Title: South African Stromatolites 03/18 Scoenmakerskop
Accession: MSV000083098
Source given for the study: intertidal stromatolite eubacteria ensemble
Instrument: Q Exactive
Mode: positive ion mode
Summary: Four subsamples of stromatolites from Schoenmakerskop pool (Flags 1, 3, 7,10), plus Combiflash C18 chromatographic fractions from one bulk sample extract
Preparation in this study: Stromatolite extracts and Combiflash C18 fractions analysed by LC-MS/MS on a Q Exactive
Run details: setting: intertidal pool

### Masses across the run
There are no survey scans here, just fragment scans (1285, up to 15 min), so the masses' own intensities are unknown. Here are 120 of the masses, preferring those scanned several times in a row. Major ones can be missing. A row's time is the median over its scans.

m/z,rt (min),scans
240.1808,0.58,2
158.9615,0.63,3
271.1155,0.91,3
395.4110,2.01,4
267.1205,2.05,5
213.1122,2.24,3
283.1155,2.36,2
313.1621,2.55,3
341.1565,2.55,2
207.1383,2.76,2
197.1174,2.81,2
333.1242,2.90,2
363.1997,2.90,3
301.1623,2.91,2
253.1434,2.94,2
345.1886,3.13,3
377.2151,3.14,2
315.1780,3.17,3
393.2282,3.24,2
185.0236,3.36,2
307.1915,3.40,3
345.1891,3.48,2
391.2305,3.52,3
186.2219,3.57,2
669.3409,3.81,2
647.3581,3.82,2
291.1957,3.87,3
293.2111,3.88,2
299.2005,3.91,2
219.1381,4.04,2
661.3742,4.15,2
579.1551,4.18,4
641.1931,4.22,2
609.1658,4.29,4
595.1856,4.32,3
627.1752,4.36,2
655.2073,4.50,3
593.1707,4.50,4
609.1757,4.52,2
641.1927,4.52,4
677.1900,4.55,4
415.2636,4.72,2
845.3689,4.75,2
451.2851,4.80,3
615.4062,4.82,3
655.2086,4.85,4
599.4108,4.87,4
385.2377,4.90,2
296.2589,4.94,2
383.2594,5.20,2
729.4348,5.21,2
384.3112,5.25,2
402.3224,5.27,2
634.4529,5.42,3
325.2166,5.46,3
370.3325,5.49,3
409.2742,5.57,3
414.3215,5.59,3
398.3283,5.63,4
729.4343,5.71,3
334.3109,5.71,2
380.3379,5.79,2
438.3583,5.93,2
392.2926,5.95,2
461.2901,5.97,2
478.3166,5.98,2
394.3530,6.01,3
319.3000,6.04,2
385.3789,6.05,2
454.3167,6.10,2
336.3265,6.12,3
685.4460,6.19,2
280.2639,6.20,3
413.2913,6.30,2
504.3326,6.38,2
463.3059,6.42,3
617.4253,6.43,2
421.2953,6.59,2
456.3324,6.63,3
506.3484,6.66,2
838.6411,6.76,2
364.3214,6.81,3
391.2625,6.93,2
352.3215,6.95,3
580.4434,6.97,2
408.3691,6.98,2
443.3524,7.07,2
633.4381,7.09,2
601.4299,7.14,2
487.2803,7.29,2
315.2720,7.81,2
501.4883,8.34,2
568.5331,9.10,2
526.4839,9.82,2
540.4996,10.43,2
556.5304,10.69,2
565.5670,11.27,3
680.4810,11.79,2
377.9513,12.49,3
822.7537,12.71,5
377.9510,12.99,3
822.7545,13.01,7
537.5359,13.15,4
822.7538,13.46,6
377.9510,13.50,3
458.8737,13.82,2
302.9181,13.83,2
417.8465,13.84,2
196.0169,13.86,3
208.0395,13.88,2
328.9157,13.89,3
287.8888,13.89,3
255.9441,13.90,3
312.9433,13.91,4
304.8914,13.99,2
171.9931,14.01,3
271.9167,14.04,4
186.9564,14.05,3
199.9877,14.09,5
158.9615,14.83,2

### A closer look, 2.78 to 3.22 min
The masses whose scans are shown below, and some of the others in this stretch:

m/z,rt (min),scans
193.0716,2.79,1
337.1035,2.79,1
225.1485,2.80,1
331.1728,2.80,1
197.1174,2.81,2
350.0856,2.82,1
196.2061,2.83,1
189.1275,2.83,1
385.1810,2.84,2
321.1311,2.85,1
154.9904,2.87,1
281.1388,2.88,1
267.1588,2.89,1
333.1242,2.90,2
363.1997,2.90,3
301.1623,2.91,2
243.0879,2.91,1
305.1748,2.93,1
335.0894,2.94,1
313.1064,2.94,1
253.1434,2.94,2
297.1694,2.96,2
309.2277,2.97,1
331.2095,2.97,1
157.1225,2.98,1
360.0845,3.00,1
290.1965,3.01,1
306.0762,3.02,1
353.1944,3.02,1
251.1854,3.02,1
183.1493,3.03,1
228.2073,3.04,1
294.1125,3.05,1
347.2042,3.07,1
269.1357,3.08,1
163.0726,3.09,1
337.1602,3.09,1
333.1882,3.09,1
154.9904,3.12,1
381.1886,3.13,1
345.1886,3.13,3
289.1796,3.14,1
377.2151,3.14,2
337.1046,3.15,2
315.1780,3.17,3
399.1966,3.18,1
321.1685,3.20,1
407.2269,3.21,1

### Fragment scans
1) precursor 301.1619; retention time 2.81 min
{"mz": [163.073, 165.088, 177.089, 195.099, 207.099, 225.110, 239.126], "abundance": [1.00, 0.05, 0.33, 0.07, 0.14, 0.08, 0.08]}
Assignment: Likely formula C11H20N6O4 ([M+H]+, ion C11H21N6O4+).
Peak formulas, by exact mass: 239.126: C9H15N6O2+ (C2H6O2 lost); 225.110: C8H13N6O2+ (C3H8O2 lost); 207.099: C8H11N6O+; 195.099: C7H11N6O+ (C4H10O3 lost); 165.088: C6H9N6+ (C5H12O4 lost); 163.073: C6H7N6+
Possible structures (probability): COCNc1nc(N(CO)COC)nc(N(CO)COC)n1 as [M+H-H2O]+: 0.18; COCNc1nc(NC(C)=O)nc(N(COC)COC)n1 as [M+H]+: 0.07; COCN(CO)c1nc(NCO)nc(N(COC)COC)n1 as [M+H-H2O]+: 0.06; COCNc1nc(N(C)COC)nc(N(C=O)COC)n1 as [M+H]+: 0.04; not listed: 0.65

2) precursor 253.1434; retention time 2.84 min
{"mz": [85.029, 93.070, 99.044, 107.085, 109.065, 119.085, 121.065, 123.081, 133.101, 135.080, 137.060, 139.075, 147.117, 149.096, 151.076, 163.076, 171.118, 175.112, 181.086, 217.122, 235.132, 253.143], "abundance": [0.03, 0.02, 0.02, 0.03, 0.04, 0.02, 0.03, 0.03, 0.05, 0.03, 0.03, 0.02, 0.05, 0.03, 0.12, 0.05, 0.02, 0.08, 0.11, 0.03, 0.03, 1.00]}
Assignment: Likely formula C14H20O4 ([M+H]+, ion C14H21O4+).
Peak formulas, by exact mass: 253.143: C14H21O4+ (precursor); 217.122: C14H17O2+ (2 H2O lost); 181.086: C10H13O3+ (C4H8O lost); 175.112: C12H15O+ (C2H6O3 lost); 171.118: C13H15+; 163.076: C10H11O2+ (C4H10O2 lost); 151.076: C9H11O2+ (C5H10O2 lost); 149.096: C10H13O+ (C4H8O3 lost); 147.117: C11H15+ (C3H6O4 lost); 139.075: C8H11O2+ (C6H10O2 lost); 137.060: C8H9O2+ (C6H12O2 lost); 135.080: C9H11O+ (C5H10O3 lost); 133.101: C10H13+ (C4H8O4 lost); 123.081: C8H11O+ (C6H10O3 lost); 121.065: C8H9O+ (C6H12O3 lost); 119.085: C9H11+ (C5H10O4 lost); 109.065: C7H9O+ (C7H12O3 lost); 107.085: C8H11+ (C6H10O4 lost); 99.044: C5H7O2+ (C9H14O2 lost); 93.070: C7H9+ (C7H12O4 lost); 85.029: C4H5O2+ (C10H16O2 lost)

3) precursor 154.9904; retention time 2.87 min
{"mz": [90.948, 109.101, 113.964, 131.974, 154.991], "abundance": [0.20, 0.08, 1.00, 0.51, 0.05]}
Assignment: Probably not a sample metabolite as such: iron adduct ion, FeC4H7N2O+.

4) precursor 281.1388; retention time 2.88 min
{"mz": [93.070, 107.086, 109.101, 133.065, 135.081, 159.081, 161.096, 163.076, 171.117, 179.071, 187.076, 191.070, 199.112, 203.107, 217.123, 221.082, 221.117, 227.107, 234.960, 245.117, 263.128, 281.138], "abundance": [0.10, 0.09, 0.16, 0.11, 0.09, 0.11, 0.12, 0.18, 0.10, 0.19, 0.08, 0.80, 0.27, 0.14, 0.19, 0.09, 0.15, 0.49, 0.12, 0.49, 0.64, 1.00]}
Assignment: Likely formula C15H20O5 ([M+H]+, ion C15H21O5+).
Peak formulas, by exact mass: 281.138: C15H21O5+ (precursor); 263.128: C15H19O4+ (H2O lost); 245.117: C15H17O3+ (2 H2O lost); 227.107: C15H15O2+ (3 H2O lost); 221.117: C13H17O3+ (C2H4O2 lost); 221.082: C12H13O4+ (C3H8O lost); 217.123: C14H17O2+ (CH2O2 + H2O lost); 203.107: C13H15O2+ (C2H6O3 lost); 199.112: C14H15O+; 191.070: C11H11O3+ (C4H10O2 lost); 187.076: C12H11O2+; 179.071: C10H11O3+ (C5H10O2 lost); 171.117: C13H15+ (C2H6O5 lost); 163.076: C10H11O2+ (C5H10O3 lost); 161.096: C11H13O+ (C4H8O4 lost); 159.081: C11H11O+ (C4H10O4 lost); 135.081: C9H11O+ (C6H10O4 lost); 133.065: C9H9O+ (C6H12O4 lost); 109.101: C8H13+ (C7H8O5 lost); 107.086: C8H11+ (C7H10O5 lost); 93.070: C7H9+ (C8H12O5 lost)

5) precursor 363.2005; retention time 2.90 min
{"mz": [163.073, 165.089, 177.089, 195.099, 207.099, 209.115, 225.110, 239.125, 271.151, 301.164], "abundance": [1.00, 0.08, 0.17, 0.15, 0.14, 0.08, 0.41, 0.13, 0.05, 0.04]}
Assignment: Likely formula C13H26N6O6 ([M+H]+, ion C13H27N6O6+).
Peak formulas, by exact mass: 271.151: C10H19N6O3+ (C3H8O3 lost); 239.125: C8H19N2O6+ (C5H8N4 lost); 195.099: C7H11N6O+; 177.089: C7H9N6+; 165.089: C6H9N6+; 163.073: C6H7N6+
Possible structures for C13H26N6O6 [M+H]+ (probability): COCN(CO)c1nc(N(CO)COC)nc(N(COC)COC)n1: 0.47; COCN(COC)c1nc(N(CO)CO)nc(N(COC)COC)n1: 0.21; COCN(CO)c1nc(N(COC)COC)nc(N(CO)C(C)O)n1: 0.03; not listed: 0.29

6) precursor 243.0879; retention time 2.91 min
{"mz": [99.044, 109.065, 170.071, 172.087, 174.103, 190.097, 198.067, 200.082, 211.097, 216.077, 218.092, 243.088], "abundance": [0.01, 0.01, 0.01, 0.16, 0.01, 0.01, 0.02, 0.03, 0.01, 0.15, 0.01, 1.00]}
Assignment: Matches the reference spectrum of lumichrome. Formula C12H10N4O2, ion [M+H]+, structure Cc1cc2nc3nc(O)nc(O)c3nc2cc1C.
Peak formulas, by exact mass: 243.088: C12H11N4O2+ (precursor); 216.077: C11H10N3O2+ (HCN lost); 200.082: C11H10N3O+ (HNCO lost); 198.067: C11H8N3O+ (CH3NO lost); 172.087: C10H10N3+ (C2HNO2 lost)

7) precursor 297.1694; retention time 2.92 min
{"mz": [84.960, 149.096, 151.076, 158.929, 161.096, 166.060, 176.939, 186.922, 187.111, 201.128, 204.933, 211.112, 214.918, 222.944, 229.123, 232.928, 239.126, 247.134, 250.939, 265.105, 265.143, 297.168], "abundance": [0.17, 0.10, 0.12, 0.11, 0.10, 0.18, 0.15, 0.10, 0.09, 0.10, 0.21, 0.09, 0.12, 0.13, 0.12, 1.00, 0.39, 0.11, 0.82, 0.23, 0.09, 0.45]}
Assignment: Low-mass fragments fit 149.096 C10H13O+. No formula scored well. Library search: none.

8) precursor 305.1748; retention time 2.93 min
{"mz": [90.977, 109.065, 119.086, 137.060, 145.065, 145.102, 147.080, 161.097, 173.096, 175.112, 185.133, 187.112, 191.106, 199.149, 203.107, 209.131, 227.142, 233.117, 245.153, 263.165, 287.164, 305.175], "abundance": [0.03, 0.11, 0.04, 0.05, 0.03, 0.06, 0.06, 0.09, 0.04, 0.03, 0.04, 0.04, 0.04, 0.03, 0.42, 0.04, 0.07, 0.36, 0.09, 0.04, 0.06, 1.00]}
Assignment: Composition C18H25O4+; not identified further.
Peak formulas, by exact mass: 305.175: C18H25O4+ (precursor); 287.164: C18H23O3+ (H2O lost); 263.165: C16H23O3+ (C2H2O lost); 245.153: C16H21O2+ (C2H4O2 lost); 233.117: C14H17O3+ (C4H8O lost); 227.142: C16H19O+ (C2H6O3 lost); 203.107: C13H15O2+ (C5H10O2 lost); 199.149: C15H19+ (C3H6O4 lost); 191.106: C12H15O2+ (C6H10O2 lost); 187.112: C13H15O+ (C5H10O3 lost); 185.133: C14H17+ (C4H8O4 lost); 175.112: C12H15O+ (C6H10O3 lost); 173.096: C12H13O+ (C6H12O3 lost); 161.097: C11H13O+ (C7H12O3 lost); 147.080: C10H11O+ (C8H14O3 lost); 145.102: C11H13+ (C7H12O4 lost); 145.065: C10H9O+ (C8H16O3 lost); 137.060: C8H9O2+ (C10H16O2 lost); 119.086: C9H11+ (C9H14O4 lost); 109.065: C7H9O+ (C11H16O3 lost)

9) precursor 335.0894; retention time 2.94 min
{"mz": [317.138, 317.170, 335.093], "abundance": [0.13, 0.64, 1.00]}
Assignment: Best ion formula, uncertain: C18H16NaO5+. Another ion of the same compound would help confirm this.

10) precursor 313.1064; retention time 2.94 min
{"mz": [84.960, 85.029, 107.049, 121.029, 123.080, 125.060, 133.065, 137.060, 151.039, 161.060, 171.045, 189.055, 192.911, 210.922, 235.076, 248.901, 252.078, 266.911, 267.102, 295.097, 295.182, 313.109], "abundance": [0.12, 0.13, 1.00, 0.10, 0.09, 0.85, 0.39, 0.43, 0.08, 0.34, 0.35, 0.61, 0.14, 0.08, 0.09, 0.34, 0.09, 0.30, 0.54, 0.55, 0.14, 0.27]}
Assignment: Best ion formula, uncertain: C18H17O5+.
Peak formulas, by exact mass: 313.109: C18H17O5+ (precursor); 295.097: C18H15O4+ (H2O lost); 267.102: C17H15O3+ (CH2O2 lost); 235.076: C16H11O2+ (C2H6O3 lost); 189.055: C11H9O3+ (C7H8O2 lost); 171.045: C11H7O2+ (C7H10O3 lost); 161.060: C10H9O2+ (C8H8O3 lost); 151.039: C8H7O3+ (C10H10O2 lost); 137.060: C8H9O2+ (C10H8O3 lost); 133.065: C9H9O+ (C9H8O4 lost); 125.060: C7H9O2+ (C11H8O3 lost); 123.080: C8H11O+ (C10H6O4 lost); 121.029: C7H5O2+ (C11H12O3 lost); 107.049: C7H7O+; 85.029: C4H5O2+

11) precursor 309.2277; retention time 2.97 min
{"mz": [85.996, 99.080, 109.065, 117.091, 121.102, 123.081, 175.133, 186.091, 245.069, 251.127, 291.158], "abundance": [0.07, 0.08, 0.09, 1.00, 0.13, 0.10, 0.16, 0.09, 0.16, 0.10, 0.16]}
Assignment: Likely formula C15H32O6 ([M+H]+, ion C15H33O6+).
Peak formulas, by exact mass: 175.133: C9H19O3+ (C6H14O3 lost); 123.081: C8H11O+; 121.102: C9H13+; 117.091: C6H13O2+ (C9H20O4 lost); 109.065: C7H9O+; 99.080: C6H11O+
Possible structures for C15H32O6 [M+H]+ (probability): PPG (5), CC(O)COC(C)COC(C)COC(C)COC(C)CO: 0.26; OCCCOCCCOCCCOCCCOCCCO: 0.06; CC(O)COCC(C)OC(C)COCC(C)OC(C)CO: 0.05; COC(C)COCC(C)OCCOC(C)COCC(C)O: 0.03; not listed: 0.60

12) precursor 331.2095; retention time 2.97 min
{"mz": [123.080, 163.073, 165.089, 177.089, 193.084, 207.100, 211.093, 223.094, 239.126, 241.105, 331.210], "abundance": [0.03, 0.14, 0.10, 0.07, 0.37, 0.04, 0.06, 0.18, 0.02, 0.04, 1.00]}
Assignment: Comes out with scan 11, and the two masses fit one molecule, C15H32O6, as [M+H]+ there and [M+Na]+ here. The ion is then C15H32NaO6+.

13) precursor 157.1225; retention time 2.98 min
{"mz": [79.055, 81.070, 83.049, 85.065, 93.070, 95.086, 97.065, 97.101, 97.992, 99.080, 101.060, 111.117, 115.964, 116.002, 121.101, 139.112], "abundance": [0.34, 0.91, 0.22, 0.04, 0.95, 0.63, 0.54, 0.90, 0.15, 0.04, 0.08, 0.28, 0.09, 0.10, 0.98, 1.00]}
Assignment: Likely formula C9H16O2 ([M+H]+, ion C9H17O2+).
Peak formulas, by exact mass: 139.112: C9H15O+ (H2O lost); 121.101: C9H13+ (2 H2O lost); 111.117: C8H15+ (CH2O2 lost); 101.060: C5H9O2+ (C4H8 lost); 99.080: C6H11O+ (C3H6O lost); 97.101: C7H13+ (C2H4O2 lost); 97.065: C6H9O+ (C3H8O lost); 95.086: C7H11+ (C2H6O2 lost); 93.070: C7H9+; 85.065: C5H9O+ (C4H8O lost); 83.049: C5H7O+ (C4H10O lost); 81.070: C6H9+ (C3H8O2 lost); 79.055: C6H7+

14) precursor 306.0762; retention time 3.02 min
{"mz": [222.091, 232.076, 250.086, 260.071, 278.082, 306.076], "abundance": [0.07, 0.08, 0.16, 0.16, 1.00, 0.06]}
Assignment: Likely formula C18H11NO4 ([M+H]+, ion C18H12NO4+).
Peak formulas, by exact mass: 306.076: C18H12NO4+ (precursor); 278.082: C17H12NO3+ (CO lost); 260.071: C17H10NO2+ (CH2O2 lost); 250.086: C16H12NO2+ (C2O2 lost); 232.076: C16H10NO+ (C2H2O3 lost); 222.091: C15H12NO+ (C3O3 lost)

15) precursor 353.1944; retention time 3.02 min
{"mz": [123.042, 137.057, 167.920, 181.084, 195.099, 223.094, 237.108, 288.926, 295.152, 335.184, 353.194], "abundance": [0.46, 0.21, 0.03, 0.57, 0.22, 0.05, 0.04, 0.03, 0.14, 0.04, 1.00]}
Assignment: Best ion formula, uncertain: C17H30NaO6+.
Peak formulas, by exact mass: 353.194: C17H30NaO6+ (precursor); 335.184: C17H28NaO5+ (H2O lost); 295.152: C14H24NaO5+ (C3H6O lost); 223.094: C10H16NaO4+ (C7H14O2 lost); 195.099: C9H16NaO3+ (C8H14O3 lost); 181.084: C8H14NaO3+ (C9H16O3 lost); 137.057: C6H10NaO2+; 123.042: C5H8NaO2+

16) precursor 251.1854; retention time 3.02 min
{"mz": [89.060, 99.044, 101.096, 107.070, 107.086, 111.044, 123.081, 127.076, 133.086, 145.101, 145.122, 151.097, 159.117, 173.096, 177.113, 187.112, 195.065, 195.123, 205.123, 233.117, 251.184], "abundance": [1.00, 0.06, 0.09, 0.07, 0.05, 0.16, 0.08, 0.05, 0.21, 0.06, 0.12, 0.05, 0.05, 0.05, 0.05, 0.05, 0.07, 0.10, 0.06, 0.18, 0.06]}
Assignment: Tentative: Tetraethyleneglycol monobutyl ether (C12H26O5, [M+H]+), CCCCOCCOCCOCCOCCO, or a close isomer.
Peak formulas, by exact mass: 251.184: C12H27O5+ (precursor); 195.123: C8H19O5+ (C4H8 lost); 177.113: C8H17O4+ (C4H10O lost); 151.097: C6H15O4+ (C6H12O lost); 145.122: C8H17O2+ (C4H10O3 lost); 133.086: C6H13O3+ (C6H14O2 lost); 107.070: C4H11O3+ (C8H16O2 lost); 101.096: C6H13O+ (C6H14O4 lost); 89.060: C4H9O2+ (C8H18O3 lost)

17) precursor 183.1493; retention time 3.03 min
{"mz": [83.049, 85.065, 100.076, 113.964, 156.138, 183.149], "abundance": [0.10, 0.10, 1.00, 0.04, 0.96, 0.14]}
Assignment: Composition C10H19N2O+; not identified further.
Peak formulas, by exact mass: 183.149: C10H19N2O+ (precursor); 156.138: C9H18NO+ (HCN lost); 100.076: C5H10NO+ (C5H9N lost); 85.065: C5H9O+ (C5H10N2 lost); 83.049: C5H7O+ (C5H12N2 lost)

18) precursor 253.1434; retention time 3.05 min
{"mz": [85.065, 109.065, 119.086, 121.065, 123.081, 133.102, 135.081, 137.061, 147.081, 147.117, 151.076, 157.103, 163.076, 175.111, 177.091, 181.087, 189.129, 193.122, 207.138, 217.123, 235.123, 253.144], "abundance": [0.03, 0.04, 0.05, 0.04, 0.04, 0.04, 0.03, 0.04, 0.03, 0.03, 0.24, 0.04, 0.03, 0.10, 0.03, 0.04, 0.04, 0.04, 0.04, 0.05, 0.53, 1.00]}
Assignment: Best ion formula, uncertain: C14H21O4+.

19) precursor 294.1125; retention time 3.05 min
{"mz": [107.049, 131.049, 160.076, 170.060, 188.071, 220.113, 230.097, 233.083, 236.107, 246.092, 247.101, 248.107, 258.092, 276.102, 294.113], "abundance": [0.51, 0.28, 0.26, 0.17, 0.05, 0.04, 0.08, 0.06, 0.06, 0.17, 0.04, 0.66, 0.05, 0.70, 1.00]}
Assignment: Likely formula C18H15NO3 ([M+H]+, ion C18H16NO3+).
Peak formulas, by exact mass: 294.113: C18H16NO3+ (precursor); 276.102: C18H14NO2+ (H2O lost); 258.092: C18H12NO+ (2 H2O lost); 248.107: C17H14NO+ (CH2O2 lost); 246.092: C17H12NO+ (CH4O2 lost); 236.107: C16H14NO+ (C2H2O2 lost); 230.097: C17H12N+ (CH2O2 + H2O lost); 220.113: C16H14N+ (C2H2O3 lost); 188.071: C11H10NO2+ (C7H6O lost); 170.060: C11H8NO+ (C7H8O2 lost); 160.076: C10H10NO+ (C8H6O2 lost); 131.049: C9H7O+ (C9H9NO2 lost); 107.049: C7H7O+ (C11H9NO2 lost)

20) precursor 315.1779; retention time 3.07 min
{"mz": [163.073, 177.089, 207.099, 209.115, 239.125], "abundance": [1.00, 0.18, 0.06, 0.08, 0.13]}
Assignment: Composition C12H23N6O4+; not identified further. Another ion of the same compound would help confirm this.
Peak formulas, by exact mass: 239.125: C9H15N6O2+ (C3H8O2 lost); 209.115: C8H13N6O+ (C4H10O3 lost); 163.073: C6H7N6+

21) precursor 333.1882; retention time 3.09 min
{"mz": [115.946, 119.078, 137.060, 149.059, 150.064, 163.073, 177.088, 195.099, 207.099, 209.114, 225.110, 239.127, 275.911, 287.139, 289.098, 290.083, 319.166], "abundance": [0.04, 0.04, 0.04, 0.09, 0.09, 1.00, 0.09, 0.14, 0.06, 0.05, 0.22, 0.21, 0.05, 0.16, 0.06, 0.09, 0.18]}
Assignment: Likely formula C12H24N6O5 ([M+H]+, ion C12H25N6O5+).
Peak formulas, by exact mass: 209.114: C7H17N2O5+ (C5H8N4 lost); 195.099: C6H15N2O5+ (C6H10N4 lost); 177.088: C7H9N6+; 163.073: C6H7N6+; 137.060: C8H9O2+ (C4H16N6O3 lost)
Possible structures for C12H24N6O5 [M+H]+ (probability): COCN(COC)c1nc(NCO)nc(N(COC)COC)n1: 0.47; COCNc1nc(N(CO)COC)nc(N(COC)COC)n1: 0.30; not listed: 0.23

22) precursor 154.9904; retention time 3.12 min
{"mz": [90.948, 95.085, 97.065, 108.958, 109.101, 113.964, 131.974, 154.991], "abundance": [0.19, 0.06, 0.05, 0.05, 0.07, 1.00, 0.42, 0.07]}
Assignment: Probably not a sample metabolite as such: iron adduct ion, FeC4H7N2O+.

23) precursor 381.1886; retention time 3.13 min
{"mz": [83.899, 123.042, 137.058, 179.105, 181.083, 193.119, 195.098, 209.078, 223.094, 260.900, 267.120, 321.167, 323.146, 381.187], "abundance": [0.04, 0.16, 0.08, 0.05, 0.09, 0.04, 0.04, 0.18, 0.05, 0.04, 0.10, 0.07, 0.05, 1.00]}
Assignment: Likely formula C18H30O7 ([M+Na]+, ion C18H30NaO7+).
Peak formulas, by exact mass: 381.187: C18H30NaO7+ (precursor); 323.146: C15H24NaO6+ (C3H6O lost); 321.167: C16H26NaO5+ (C2H4O2 lost); 267.120: C12H20NaO5+ (C6H10O2 lost); 223.094: C10H16NaO4+ (C8H14O3 lost); 209.078: C9H14NaO4+ (C9H16O3 lost); 181.083: C8H14NaO3+; 179.105: C9H16NaO2+; 137.058: C6H10NaO2+; 123.042: C5H8NaO2+

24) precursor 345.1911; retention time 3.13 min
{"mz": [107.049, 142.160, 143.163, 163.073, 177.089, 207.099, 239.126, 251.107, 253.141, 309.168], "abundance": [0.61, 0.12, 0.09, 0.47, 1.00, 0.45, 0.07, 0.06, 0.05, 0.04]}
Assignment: Low-mass fragments fit 142.160 C9H20N+, 107.049 C7H7O+. No formula scored well. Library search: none.

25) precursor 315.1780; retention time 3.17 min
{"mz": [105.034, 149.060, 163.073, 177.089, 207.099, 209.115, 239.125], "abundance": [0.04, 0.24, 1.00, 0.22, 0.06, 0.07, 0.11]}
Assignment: Elutes with scan 21, and the two masses fit one molecule, C12H24N6O5, as [M+H]+ there and [M+H-H2O]+ here. That would make the ion C12H23N6O4+.
Peak formulas, by exact mass: 239.125: C9H15N6O2+ (C3H8O2 lost); 209.115: C8H13N6O+ (C4H10O3 lost); 163.073: C6H7N6+; 105.034: C7H5O+

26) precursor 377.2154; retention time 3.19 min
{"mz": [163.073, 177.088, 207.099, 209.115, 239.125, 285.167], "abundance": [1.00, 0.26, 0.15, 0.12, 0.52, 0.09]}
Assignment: [M+H]+ of C14H28N6O6; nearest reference COCN(CO)c1nc(N(COC)COC)nc(N(COC)COC)n1, or a close isomer.
Peak formulas, by exact mass: 207.099: C8H11N6O+; 177.088: C7H9N6+; 163.073: C6H7N6+

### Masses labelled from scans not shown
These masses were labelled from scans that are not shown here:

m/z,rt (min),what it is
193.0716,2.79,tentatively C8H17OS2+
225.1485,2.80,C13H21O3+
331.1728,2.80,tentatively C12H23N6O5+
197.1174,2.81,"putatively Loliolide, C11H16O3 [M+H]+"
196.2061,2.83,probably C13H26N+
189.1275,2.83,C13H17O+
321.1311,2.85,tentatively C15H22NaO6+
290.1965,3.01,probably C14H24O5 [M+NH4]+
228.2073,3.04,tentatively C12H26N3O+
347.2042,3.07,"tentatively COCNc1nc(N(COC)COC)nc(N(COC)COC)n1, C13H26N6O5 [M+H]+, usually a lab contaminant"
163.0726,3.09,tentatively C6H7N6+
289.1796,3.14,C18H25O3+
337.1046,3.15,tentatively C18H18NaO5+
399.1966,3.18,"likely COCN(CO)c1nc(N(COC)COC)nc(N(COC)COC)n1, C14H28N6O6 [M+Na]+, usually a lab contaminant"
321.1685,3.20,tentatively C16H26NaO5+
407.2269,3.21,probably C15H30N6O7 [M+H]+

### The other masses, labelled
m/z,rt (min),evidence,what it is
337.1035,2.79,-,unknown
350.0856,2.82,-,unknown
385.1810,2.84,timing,probably [M+Na]+ of the molecule that gives 363.1997 (C13H26N6O6)
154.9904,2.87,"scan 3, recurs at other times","probably an iron adduct ion (perhaps background, or a peak's tail)"
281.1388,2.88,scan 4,probably C15H20O5 [M+H]+
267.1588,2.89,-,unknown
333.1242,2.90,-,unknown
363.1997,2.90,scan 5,probably C13H26N6O6 [M+H]+
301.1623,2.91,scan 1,probably C11H20N6O4 [M+H]+
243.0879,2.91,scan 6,"putatively lumichrome, C12H10N4O2 [M+H]+"
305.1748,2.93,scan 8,C18H25O4+
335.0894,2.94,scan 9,tentatively C18H16NaO5+
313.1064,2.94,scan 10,tentatively C18H17O5+
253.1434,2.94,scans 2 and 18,probably C14H20O4 [M+H]+
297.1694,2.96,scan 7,unknown
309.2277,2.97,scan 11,probably C15H32O6 [M+H]+
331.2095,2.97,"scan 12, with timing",probably [M+Na]+ of the molecule that gives 309.2277 (C15H32O6)
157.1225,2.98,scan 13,probably C9H16O2 [M+H]+
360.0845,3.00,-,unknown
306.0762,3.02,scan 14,probably C18H11NO4 [M+H]+
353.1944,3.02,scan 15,tentatively C17H30NaO6+
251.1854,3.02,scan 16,"tentatively Tetraethyleneglycol monobutyl ether or an isomer, C12H26O5 [M+H]+, usually a lab contaminant"
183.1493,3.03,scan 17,C10H19N2O+
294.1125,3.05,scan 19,probably C18H15NO3 [M+H]+
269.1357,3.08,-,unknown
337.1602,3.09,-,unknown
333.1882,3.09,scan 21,probably C12H24N6O5 [M+H]+
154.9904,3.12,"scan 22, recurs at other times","probably an iron adduct ion (perhaps background, or a peak's tail)"
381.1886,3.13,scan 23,probably C18H30O7 [M+Na]+
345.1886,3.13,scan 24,unknown
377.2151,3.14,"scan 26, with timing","probably [M+H]+ of the molecule that gives 399.1966 (likely COCN(CO)c1nc(N(COC)COC)nc(N(COC)COC)n1), usually a lab contaminant"
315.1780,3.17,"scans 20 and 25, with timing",probably [M+H-H2O]+ of the molecule that gives 333.1882 (C12H24N6O5)

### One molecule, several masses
- At 2.90 min, 2 masses probably come from one molecule, C13H26N6O6: 363.1997 [M+H]+ and 385.1810 [M+Na]+.
- At 2.97 min, 2 masses probably come from one molecule, C15H32O6: 309.2277 [M+H]+ and 331.2095 [M+Na]+.
- At 3.09 min, 2 masses probably come from one molecule, C12H24N6O5: 333.1882 [M+H]+ and 315.1780 [M+H-H2O]+.
- At 3.18 min, 2 masses probably come from one molecule, likely COCN(CO)c1nc(N(COC)COC)nc(N(COC)COC)n1 (C14H28N6O6), usually a lab contaminant: 399.1966 [M+Na]+ and 377.2151 [M+H]+.